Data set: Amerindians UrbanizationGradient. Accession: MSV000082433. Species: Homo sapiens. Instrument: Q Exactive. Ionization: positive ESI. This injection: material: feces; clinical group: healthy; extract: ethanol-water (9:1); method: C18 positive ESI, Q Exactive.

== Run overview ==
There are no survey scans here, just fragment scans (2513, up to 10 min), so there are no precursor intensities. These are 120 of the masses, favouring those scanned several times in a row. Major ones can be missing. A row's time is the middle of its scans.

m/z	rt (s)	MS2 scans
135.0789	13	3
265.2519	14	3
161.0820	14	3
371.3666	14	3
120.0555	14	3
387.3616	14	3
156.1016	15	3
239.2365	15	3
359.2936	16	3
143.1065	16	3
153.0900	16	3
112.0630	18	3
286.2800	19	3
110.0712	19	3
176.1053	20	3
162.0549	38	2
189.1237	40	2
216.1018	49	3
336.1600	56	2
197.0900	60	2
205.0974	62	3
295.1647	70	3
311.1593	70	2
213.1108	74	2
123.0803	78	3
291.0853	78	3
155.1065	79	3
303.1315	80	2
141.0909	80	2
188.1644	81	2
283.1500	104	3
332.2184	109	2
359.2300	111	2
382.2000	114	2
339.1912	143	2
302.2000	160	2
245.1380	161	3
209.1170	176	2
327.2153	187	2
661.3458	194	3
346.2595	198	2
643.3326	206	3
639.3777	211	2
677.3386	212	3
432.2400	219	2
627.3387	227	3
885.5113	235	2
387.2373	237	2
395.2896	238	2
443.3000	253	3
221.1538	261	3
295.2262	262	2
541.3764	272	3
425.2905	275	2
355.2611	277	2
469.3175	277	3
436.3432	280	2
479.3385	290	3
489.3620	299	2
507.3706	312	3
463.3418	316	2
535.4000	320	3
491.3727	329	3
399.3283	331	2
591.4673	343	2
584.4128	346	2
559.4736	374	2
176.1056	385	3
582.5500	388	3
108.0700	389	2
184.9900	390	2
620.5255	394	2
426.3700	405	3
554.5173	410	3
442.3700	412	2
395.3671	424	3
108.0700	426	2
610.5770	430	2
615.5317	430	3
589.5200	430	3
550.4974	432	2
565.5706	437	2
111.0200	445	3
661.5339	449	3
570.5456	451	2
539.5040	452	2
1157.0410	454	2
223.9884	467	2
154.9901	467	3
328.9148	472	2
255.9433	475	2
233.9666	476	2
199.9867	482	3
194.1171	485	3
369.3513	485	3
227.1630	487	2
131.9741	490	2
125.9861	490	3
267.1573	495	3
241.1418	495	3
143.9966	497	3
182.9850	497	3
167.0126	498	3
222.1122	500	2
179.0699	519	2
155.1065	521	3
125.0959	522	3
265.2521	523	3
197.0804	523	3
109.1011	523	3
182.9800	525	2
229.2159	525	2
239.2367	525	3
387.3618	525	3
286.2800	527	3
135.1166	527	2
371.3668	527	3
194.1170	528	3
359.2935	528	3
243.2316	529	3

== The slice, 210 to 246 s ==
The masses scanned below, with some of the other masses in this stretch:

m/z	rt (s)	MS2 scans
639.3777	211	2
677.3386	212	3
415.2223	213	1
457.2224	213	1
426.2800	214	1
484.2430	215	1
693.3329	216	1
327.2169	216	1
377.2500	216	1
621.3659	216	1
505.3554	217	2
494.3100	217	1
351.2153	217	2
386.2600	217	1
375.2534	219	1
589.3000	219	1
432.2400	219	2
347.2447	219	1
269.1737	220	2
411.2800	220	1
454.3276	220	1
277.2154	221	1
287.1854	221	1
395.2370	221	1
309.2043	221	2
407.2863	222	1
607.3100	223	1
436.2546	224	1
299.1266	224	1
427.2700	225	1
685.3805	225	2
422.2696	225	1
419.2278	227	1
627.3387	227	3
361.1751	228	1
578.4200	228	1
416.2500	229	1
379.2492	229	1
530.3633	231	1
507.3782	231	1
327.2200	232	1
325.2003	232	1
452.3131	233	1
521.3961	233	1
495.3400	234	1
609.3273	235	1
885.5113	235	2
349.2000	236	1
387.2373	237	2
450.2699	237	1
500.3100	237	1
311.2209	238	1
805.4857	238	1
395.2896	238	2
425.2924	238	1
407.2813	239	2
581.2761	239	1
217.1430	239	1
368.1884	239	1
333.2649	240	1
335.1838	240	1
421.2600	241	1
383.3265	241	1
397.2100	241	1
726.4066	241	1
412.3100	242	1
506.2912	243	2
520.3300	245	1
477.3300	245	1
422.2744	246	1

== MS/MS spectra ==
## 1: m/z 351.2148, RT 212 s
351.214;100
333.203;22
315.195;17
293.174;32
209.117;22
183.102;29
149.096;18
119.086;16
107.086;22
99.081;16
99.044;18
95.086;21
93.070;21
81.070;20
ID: Composition C20H31O5+; not identified further. Confidence 1.00.
Annotated peaks: 81.070 C6H9+ | 93.070 C7H9+ | 95.086 C7H11+ | 99.044 C5H7O2+ | 99.081 C6H11O+ | 107.086 C8H11+ | 119.086 C9H11+ | 149.096 C10H13O+ | 183.102 C10H15O3+ | 209.117 C12H17O3+ | 293.174 C17H25O4+ (C3H6O lost) | 315.195 C20H27O3+ (2 H2O lost) | 351.214 C20H31O5+ precursor

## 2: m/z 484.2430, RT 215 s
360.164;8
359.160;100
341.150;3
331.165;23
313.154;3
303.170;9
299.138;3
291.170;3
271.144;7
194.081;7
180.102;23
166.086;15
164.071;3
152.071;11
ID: C26H34N3O6+; most likely C26H33N3O6 as [M+H]+. No structure assigned. Confidence 0.93.
Annotated peaks: 152.071 C8H10NO2+ | 166.086 C9H12NO2+ | 180.102 C10H14NO2+ | 194.081 C10H12NO3+ | 271.144 C16H19N2O2+ | 303.170 C17H23N2O3+ | 331.165 C18H23N2O4+ | 359.160 C19H23N2O5+

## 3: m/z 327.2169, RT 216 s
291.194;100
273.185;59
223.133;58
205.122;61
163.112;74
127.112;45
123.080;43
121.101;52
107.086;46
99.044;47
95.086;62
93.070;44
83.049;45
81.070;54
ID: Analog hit: FA 18:2;O3 | [M+H-2H2O]+ | delta +34.0055 | +H2O2. Ion formula C18H31O5+. Treat the relationship as a lead only.
Annotated peaks: 81.070 C6H9+ | 93.070 C7H9+ | 95.086 C7H11+ | 107.086 C8H11+ | 123.080 C8H11O+ | 163.112 C11H15O+ | 273.185 C18H25O2+ (3 H2O lost) | 291.194 C18H27O3+ (2 H2O lost)

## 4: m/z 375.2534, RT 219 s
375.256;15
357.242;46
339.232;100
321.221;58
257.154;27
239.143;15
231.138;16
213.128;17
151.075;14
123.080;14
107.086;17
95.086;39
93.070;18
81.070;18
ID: Composition C23H35O4+; not identified further. Confidence 1.00. Likely class: Steroids and steroid derivatives.
Annotated peaks: 81.070 C6H9+ | 93.070 C7H9+ | 95.086 C7H11+ | 107.086 C8H11+ | 123.080 C8H11O+ | 151.075 C9H11O2+ | 213.128 C15H17O+ | 231.138 C15H19O2+ | 257.154 C17H21O2+ | 321.221 C23H29O+ (3 H2O lost) | 339.232 C23H31O2+ (2 H2O lost) | 357.242 C23H33O3+ (H2O lost) | 375.256 C23H35O4+ precursor

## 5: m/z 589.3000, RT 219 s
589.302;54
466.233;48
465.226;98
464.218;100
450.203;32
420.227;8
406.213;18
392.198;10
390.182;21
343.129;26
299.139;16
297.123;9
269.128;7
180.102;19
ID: C33H41N4O6+; most likely C33H40N4O6 as [M+H]+. No structure assigned. Confidence 0.94.
Annotated peaks: 180.102 C10H14NO2+ | 269.128 C16H17N2O2+ | 297.123 C17H17N2O3+ | 299.139 C17H19N2O3+ | 343.129 C18H19N2O5+ | 390.182 C23H24N3O3+ | 392.198 C23H26N3O3+ | 406.213 C24H28N3O3+ | 420.227 C25H30N3O3+ | 464.218 C26H30N3O5+ | 465.226 C28H33O6+ | 466.233 C26H32N3O5+ | 589.302 C33H41N4O6+ precursor
Chance of each structure for C33H40N4O6 [M+H]+: CCC1=C(C)C(=CC2=NC(=Cc3[nH]c(CC4NC(=O)C(C)=C4CC)c(C)c3CCC(=O)O)C(CCC(=O)O)=C2C)NC1=O (in silico) 0.14 | something else 0.86

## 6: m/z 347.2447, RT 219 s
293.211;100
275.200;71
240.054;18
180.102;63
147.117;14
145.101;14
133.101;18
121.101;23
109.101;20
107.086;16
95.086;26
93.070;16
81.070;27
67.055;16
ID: C18H35O6+; most likely C18H34O6 as [M+H]+. No structure assigned. Confidence 0.97.
Annotated peaks: 67.055 C5H7+ | 81.070 C6H9+ | 93.070 C7H9+ | 95.086 C7H11+ | 107.086 C8H11+ | 109.101 C8H13+ | 145.101 C11H13+ | 147.117 C11H15+ | 275.200 C18H27O2+ | 293.211 C18H29O3+ (3 H2O lost)
Chance of each structure for C18H34O6 [M+H]+: Phloionic acid, O=C(O)CCCCCCCC(O)C(O)CCCCCCCC(=O)O 0.37 | 13-(2,3-dihydroxycyclopentyl)-6,7-dihydroxytridecanoic acid, O=C(O)CCCCC(O)C(O)CCCCCCC1CCC(O)C1O 0.05 | something else 0.58

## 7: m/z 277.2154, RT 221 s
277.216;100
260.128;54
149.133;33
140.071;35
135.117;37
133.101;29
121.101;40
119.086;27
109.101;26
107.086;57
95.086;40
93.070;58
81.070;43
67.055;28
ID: Composition C18H29O2+; not identified further. Confidence 1.00.
Annotated peaks: 67.055 C5H7+ | 81.070 C6H9+ | 93.070 C7H9+ | 95.086 C7H11+ | 107.086 C8H11+ | 109.101 C8H13+ | 119.086 C9H11+ | 149.133 C11H17+ | 277.216 C18H29O2+ precursor

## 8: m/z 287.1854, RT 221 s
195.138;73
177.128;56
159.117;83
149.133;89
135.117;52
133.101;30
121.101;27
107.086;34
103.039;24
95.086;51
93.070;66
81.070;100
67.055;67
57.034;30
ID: Composition C15H27O5+; not identified further. Confidence 0.97.
Annotated peaks: 57.034 C3H5O+ | 67.055 C5H7+ | 81.070 C6H9+ | 93.070 C7H9+ | 95.086 C7H11+ | 103.039 C4H7O3+ | 107.086 C8H11+ | 149.133 C11H17+ | 159.117 C12H15+ | 177.128 C12H17O+ | 195.138 C12H19O2+ (C3H8O3 lost)

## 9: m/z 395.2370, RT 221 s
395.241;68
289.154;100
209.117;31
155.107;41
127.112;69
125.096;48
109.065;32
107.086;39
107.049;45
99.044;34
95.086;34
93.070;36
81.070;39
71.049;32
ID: Tentative composition C20H36NaO6+. A better scan would help confirm this. Confidence 0.67.
Annotated peaks: 71.049 C4H7O+ | 81.070 C6H9+ | 93.070 C7H9+ | 95.086 C7H11+ | 99.044 C5H7O2+ | 107.049 C7H7O+ | 107.086 C8H11+ | 109.065 C7H9O+ | 125.096 C8H13O+ | 127.112 C8H15O+ | 155.107 C9H15O2+ | 209.117 C12H17O3+ | 395.241 C20H36NaO6+ precursor

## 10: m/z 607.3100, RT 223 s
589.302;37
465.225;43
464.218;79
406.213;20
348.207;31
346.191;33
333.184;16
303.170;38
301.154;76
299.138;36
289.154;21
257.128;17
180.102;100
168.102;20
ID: C33H43N4O7+; most likely C33H42N4O7 as [M+H]+. No structure assigned. Confidence 0.92. Likely class: Tetrapyrroles and derivatives.
Annotated peaks: 168.102 C9H14NO2+ | 180.102 C10H14NO2+ | 257.128 C15H17N2O2+ | 289.154 C16H21N2O3+ | 299.138 C17H19N2O3+ | 301.154 C17H21N2O3+ | 303.170 C17H23N2O3+ | 333.184 C23H25O2+ | 346.191 C22H24N3O+ | 348.207 C22H26N3O+ | 406.213 C24H28N3O3+ | 464.218 C26H30N3O5+ | 465.225 C28H33O6+ | 589.302 C33H41N4O6+ (H2O lost)

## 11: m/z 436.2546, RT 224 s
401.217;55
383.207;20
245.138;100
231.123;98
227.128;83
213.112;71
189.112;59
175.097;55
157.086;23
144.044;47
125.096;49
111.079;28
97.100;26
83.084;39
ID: Composition C20H38NO9+; not identified further. Confidence 0.99. Likely class: Glycerolipids.
Annotated peaks: 125.096 C8H13O+ | 157.086 C8H13O3+ | 175.097 C8H15O4+ | 189.112 C9H17O4+ | 213.112 C11H17O4+ | 227.128 C12H19O4+ | 231.123 C11H19O5+ | 245.138 C12H21O5+ | 383.207 C20H31O7+ (2 H2O + NH3 lost) | 401.217 C20H33O8+ (H2O + NH3 lost)

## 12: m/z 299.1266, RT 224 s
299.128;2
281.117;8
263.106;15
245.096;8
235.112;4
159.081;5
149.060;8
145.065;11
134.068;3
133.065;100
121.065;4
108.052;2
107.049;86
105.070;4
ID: Level 2: Enterolactone | C18H18O4 | [M+H]+ | O=C1OCC(Cc2cccc(O)c2)C1Cc1cccc(O)c1. (Furanoid lignans).
Annotated peaks: 105.070 C8H9+ | 107.049 C7H7O+ | 121.065 C8H9O+ | 133.065 C9H9O+ | 145.065 C10H9O+ | 149.060 C9H9O2+ | 159.081 C11H11O+ | 235.112 C17H15O+ (CH2O2 + H2O lost) | 245.096 C18H13O+ (3 H2O lost) | 263.106 C18H15O2+ (2 H2O lost) | 281.117 C18H17O3+ (H2O lost) | 299.128 C18H19O4+ precursor

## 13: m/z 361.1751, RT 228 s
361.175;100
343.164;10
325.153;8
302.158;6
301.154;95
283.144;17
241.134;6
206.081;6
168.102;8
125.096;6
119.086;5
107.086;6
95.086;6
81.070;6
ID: C19H25N2O5+; most likely C19H24N2O5 as [M+H]+. No structure assigned. Confidence 0.89. Likely class: Tetrapyrroles and derivatives.
Annotated peaks: 81.070 C6H9+ | 95.086 C7H11+ | 107.086 C8H11+ | 119.086 C9H11+ | 125.096 C8H13O+ | 168.102 C9H14NO2+ | 206.081 C11H12NO3+ | 241.134 C15H17N2O+ | 283.144 C17H19N2O2+ (C2H6O3 lost) | 301.154 C17H21N2O3+ (C2H4O2 lost) | 325.153 C19H21N2O3+ (2 H2O lost) | 343.164 C19H23N2O4+ (H2O lost) | 361.175 C19H25N2O5+ precursor

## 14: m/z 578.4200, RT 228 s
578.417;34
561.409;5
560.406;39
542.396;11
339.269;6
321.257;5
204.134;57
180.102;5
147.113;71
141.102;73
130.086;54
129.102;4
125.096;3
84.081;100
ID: C32H56N3O6+; most likely C32H55N3O6 as [M+H]+. No structure assigned. Confidence 0.98. Likely class: Steroids and steroid derivatives.
Annotated peaks: 84.081 C5H10N+ | 129.102 C6H13N2O+ | 130.086 C6H12NO2+ | 141.102 C7H13N2O+ | 147.113 C6H15N2O2+ | 180.102 C10H14NO2+ | 204.134 C8H18N3O3+ | 339.269 C24H35O+ | 542.396 C32H52N3O4+ (2 H2O lost) | 560.406 C32H54N3O5+ (H2O lost) | 578.417 C32H56N3O6+ precursor
Chance of each structure for C32H55N3O6 [M+H]+: CC(CCC(=O)NCC(=O)O)C1CCC2C3C(O)CC4CC(NC(CCCCN)C(=O)O)CCC4(C)C3CCC12C 0.10 | CC(CCC(=O)NCC(=O)O)C1CCC2C3C(O)CC4CC(NCCCCC(N)C(=O)O)CCC4(C)C3CCC12C 0.06 | CC(CCC(=O)NCC(=O)NC(CCCCN)C(=O)O)C1CCC2C3CC(O)C4CC(O)CCC4(C)C3CCC12C (in silico) 0.03 | something else 0.81

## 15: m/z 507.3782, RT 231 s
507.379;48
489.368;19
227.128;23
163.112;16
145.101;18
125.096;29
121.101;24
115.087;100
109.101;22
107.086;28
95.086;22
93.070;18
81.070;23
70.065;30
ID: C29H51N2O5+; most likely C29H50N2O5 as [M+H]+. No structure assigned. Confidence 0.93.
Annotated peaks: 70.065 C4H8N+ | 81.070 C6H9+ | 93.070 C7H9+ | 95.086 C7H11+ | 107.086 C8H11+ | 109.101 C8H13+ | 115.087 C5H11N2O+ | 125.096 C8H13O+ | 145.101 C11H13+ | 163.112 C11H15O+ | 227.128 C12H19O4+ | 489.368 C29H49N2O4+ (H2O lost) | 507.379 C29H51N2O5+ precursor

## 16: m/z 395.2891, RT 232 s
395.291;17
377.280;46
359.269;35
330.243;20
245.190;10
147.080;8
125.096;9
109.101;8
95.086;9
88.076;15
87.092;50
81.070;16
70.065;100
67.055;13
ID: C22H39N2O4+; most likely C22H38N2O4 as [M+H]+. No structure assigned. Confidence 0.83.
Annotated peaks: 67.055 C5H7+ | 70.065 C4H8N+ | 81.070 C6H9+ | 87.092 C4H11N2+ | 88.076 C4H10NO+ | 95.086 C7H11+ | 109.101 C8H13+ | 125.096 C8H13O+ | 147.080 C10H11O+ | 245.190 C17H25O+ | 330.243 C21H32NO2+ | 359.269 C22H35N2O2+ (2 H2O lost) | 377.280 C22H37N2O3+ (H2O lost) | 395.291 C22H39N2O4+ precursor

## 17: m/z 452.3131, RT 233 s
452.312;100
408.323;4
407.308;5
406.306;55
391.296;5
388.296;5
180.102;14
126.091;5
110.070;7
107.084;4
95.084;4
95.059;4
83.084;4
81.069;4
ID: C24H42N3O5+; most likely C24H41N3O5 as [M+H]+. No structure assigned. Confidence 0.72.
Annotated peaks: 81.069 C6H9+ | 83.084 C6H11+ | 126.091 C7H12NO+ | 180.102 C10H14NO2+ | 388.296 C23H38N3O2+ (CH2O2 + H2O lost) | 391.296 C23H39N2O3+ (CH3NO2 lost) | 406.306 C23H40N3O3+ (CH2O2 lost) | 408.323 C23H42N3O3+ (CO2 lost) | 452.312 C24H42N3O5+ precursor
Chance of each structure for C24H41N3O5 [M+H]+: O=C(O)CCCCCCCCCCCCCCCCC(=O)NC(Cc1cnc[nH]1)C(=O)O (in silico) 0.17 | something else 0.83

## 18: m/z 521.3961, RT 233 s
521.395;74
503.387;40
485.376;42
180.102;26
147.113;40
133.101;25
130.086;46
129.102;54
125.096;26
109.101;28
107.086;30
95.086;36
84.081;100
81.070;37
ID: C30H53N2O5+; most likely C30H52N2O5 as [M+H]+. No structure assigned. Confidence 0.96.
Annotated peaks: 81.070 C6H9+ | 84.081 C5H10N+ | 95.086 C7H11+ | 107.086 C8H11+ | 109.101 C8H13+ | 125.096 C8H13O+ | 129.102 C6H13N2O+ | 130.086 C6H12NO2+ | 147.113 C6H15N2O2+ | 180.102 C10H14NO2+ | 485.376 C30H49N2O3+ (2 H2O lost) | 503.387 C30H51N2O4+ (H2O lost) | 521.395 C30H53N2O5+ precursor

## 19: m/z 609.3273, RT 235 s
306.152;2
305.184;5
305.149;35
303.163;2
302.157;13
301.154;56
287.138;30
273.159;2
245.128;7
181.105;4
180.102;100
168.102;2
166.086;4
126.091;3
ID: Composition C33H45N4O7+; not identified further. Confidence 0.97. Likely class: Tetrapyrroles and derivatives.
Annotated peaks: 180.102 C10H14NO2+ | 245.128 C14H17N2O2+ | 287.138 C16H19N2O3+ | 301.154 C17H21N2O3+ | 305.149 C16H21N2O4+

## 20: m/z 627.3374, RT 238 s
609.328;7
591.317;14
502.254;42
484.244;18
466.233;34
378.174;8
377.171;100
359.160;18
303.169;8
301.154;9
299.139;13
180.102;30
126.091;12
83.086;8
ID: C33H47N4O8+; most likely C33H46N4O8 as [M+H]+. No structure assigned. Confidence 0.92. Likely class: Tetrapyrroles and derivatives.
Annotated peaks: 83.086 C6H11+ | 126.091 C7H12NO+ | 180.102 C10H14NO2+ | 299.139 C17H19N2O3+ | 301.154 C17H21N2O3+ | 303.169 C17H23N2O3+ | 359.160 C19H23N2O5+ | 377.171 C19H25N2O6+ | 466.233 C26H32N3O5+ | 484.244 C26H34N3O6+ | 502.254 C26H36N3O7+ | 591.317 C33H43N4O6+ (2 H2O lost) | 609.328 C33H45N4O7+ (H2O lost)

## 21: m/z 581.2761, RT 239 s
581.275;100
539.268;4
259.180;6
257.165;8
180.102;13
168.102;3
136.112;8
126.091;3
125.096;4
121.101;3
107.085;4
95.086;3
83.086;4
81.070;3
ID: Precursor loses C2H2O to 539.268. Small ions: 136.112 C9H14N+, 107.085 C8H11+, 95.086 C7H11+, 83.086 C6H11+, 81.070 C6H9+. Formula: undetermined. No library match.

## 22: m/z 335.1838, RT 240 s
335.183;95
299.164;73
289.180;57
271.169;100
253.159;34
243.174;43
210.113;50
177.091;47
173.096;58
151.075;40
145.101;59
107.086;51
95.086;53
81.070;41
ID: Tentative composition C19H27O5+. Confidence 0.78.
Annotated peaks: 81.070 C6H9+ | 95.086 C7H11+ | 107.086 C8H11+ | 145.101 C11H13+ | 151.075 C9H11O2+ | 173.096 C12H13O+ | 177.091 C11H13O2+ | 243.174 C17H23O+ (C2H4O4 lost) | 253.159 C18H21O+ | 271.169 C18H23O2+ (CH2O2 + H2O lost) | 289.180 C18H25O3+ (CH2O2 lost) | 299.164 C19H23O3+ (2 H2O lost) | 335.183 C19H27O5+ precursor

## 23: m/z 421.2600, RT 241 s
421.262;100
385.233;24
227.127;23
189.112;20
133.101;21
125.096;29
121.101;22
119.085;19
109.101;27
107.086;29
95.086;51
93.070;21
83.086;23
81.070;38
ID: Composition C24H37O6+; not identified further. Confidence 0.96.
Annotated peaks: 81.070 C6H9+ | 83.086 C6H11+ | 93.070 C7H9+ | 95.086 C7H11+ | 107.086 C8H11+ | 109.101 C8H13+ | 119.085 C9H11+ | 125.096 C8H13O+ | 189.112 C9H17O4+ | 227.127 C12H19O4+ | 421.262 C24H37O6+ precursor

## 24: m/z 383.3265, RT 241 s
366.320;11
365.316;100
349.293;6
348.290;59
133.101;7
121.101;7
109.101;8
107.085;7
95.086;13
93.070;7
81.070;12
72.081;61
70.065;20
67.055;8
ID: C22H43N2O3+; most likely C22H42N2O3 as [M+H]+. No structure assigned. Confidence 0.97.
Annotated peaks: 67.055 C5H7+ | 70.065 C4H8N+ | 72.081 C4H10N+ | 81.070 C6H9+ | 93.070 C7H9+ | 95.086 C7H11+ | 107.085 C8H11+ | 109.101 C8H13+ | 348.290 C22H38NO2+ (H2O + NH3 lost) | 365.316 C22H41N2O2+ (H2O lost)

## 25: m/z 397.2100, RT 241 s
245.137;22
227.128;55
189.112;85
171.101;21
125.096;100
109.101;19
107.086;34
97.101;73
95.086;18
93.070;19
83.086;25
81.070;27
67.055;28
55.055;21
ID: Small ions: 109.101 C8H13+, 107.086 C8H11+, 97.101 C7H13+, 95.086 C7H11+, 93.070 C7H9+, 83.086 C6H11+, 81.070 C6H9+, 67.055 C5H7+, 55.055 C4H7+. Formula: undetermined. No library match.

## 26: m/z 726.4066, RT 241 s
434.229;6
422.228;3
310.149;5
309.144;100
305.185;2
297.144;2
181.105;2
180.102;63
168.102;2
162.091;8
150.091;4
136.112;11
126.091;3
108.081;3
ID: Small ions: 136.112 C9H14N+. Ranked ion formulas (unconfirmed): C37H60NO13+ 0.19. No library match.

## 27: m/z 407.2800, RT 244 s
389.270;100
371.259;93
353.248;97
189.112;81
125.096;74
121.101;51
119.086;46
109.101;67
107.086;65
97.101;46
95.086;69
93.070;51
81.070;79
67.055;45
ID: Composition C24H39O5+; not identified further. Confidence 1.00.
Annotated peaks: 67.055 C5H7+ | 81.070 C6H9+ | 93.070 C7H9+ | 95.086 C7H11+ | 97.101 C7H13+ | 107.086 C8H11+ | 109.101 C8H13+ | 119.086 C9H11+ | 125.096 C8H13O+ | 189.112 C9H17O4+ | 353.248 C24H33O2+ (3 H2O lost) | 371.259 C24H35O3+ (2 H2O lost) | 389.270 C24H37O4+ (H2O lost)

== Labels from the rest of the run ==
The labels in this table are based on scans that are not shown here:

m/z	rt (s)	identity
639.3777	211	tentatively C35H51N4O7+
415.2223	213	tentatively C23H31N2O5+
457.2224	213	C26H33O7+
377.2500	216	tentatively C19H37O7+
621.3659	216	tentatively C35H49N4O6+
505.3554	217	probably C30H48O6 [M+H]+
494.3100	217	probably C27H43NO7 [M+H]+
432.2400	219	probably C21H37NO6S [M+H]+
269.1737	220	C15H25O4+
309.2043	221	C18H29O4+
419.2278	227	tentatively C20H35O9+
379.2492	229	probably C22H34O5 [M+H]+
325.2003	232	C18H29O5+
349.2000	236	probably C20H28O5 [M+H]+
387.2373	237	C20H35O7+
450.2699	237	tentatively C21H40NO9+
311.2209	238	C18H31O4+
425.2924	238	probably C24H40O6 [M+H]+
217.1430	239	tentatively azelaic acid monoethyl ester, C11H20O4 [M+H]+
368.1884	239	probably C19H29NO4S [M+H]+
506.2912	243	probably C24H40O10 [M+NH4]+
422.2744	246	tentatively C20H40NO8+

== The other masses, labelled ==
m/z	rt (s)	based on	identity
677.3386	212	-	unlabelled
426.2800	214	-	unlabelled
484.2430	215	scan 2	probably C26H33N3O6 [M+H]+
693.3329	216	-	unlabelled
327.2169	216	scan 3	C18H31O5+
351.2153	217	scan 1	C20H31O5+
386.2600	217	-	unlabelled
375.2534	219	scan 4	C23H35O4+
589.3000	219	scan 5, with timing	probably [M+H-H2O]+ of the molecule that gives 607.3100 (C33H42N4O7)
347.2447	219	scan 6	probably C18H34O6 [M+H]+
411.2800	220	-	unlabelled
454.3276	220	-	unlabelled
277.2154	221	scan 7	C18H29O2+
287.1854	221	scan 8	C15H27O5+
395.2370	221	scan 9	tentatively C20H36NaO6+
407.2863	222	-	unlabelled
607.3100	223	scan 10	probably C33H42N4O7 [M+H]+
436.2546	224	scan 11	C20H38NO9+
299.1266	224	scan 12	putatively Enterolactone, C18H18O4 [M+H]+
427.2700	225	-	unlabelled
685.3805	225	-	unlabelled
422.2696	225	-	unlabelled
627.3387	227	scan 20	probably C33H46N4O8 [M+H]+
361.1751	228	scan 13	probably C19H24N2O5 [M+H]+
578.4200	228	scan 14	probably C32H55N3O6 [M+H]+
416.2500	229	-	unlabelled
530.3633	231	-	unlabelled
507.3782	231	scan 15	probably C29H50N2O5 [M+H]+
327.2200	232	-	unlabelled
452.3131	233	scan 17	probably C24H41N3O5 [M+H]+
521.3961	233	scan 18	probably C30H52N2O5 [M+H]+
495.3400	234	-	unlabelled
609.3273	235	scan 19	C33H45N4O7+
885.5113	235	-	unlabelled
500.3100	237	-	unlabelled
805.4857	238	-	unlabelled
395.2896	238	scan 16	probably C22H38N2O4 [M+H]+
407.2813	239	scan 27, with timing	probably [M+H-H2O]+ of the molecule that gives 425.2924 (C24H40O6)
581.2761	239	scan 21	unlabelled
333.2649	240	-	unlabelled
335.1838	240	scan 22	tentatively C19H27O5+
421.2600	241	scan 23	C24H37O6+
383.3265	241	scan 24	probably C22H42N2O3 [M+H]+
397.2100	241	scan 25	unlabelled
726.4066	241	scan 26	unlabelled
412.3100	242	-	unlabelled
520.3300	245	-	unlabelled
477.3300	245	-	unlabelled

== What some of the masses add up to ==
- At 223 s, 2 masses probably come from one molecule, C33H42N4O7: 607.3100 [M+H]+ and 589.3000 [M+H-H2O]+.
- At 238 s, 2 masses probably come from one molecule, C24H40O6: 425.2924 [M+H]+ and 407.2813 [M+H-H2O]+.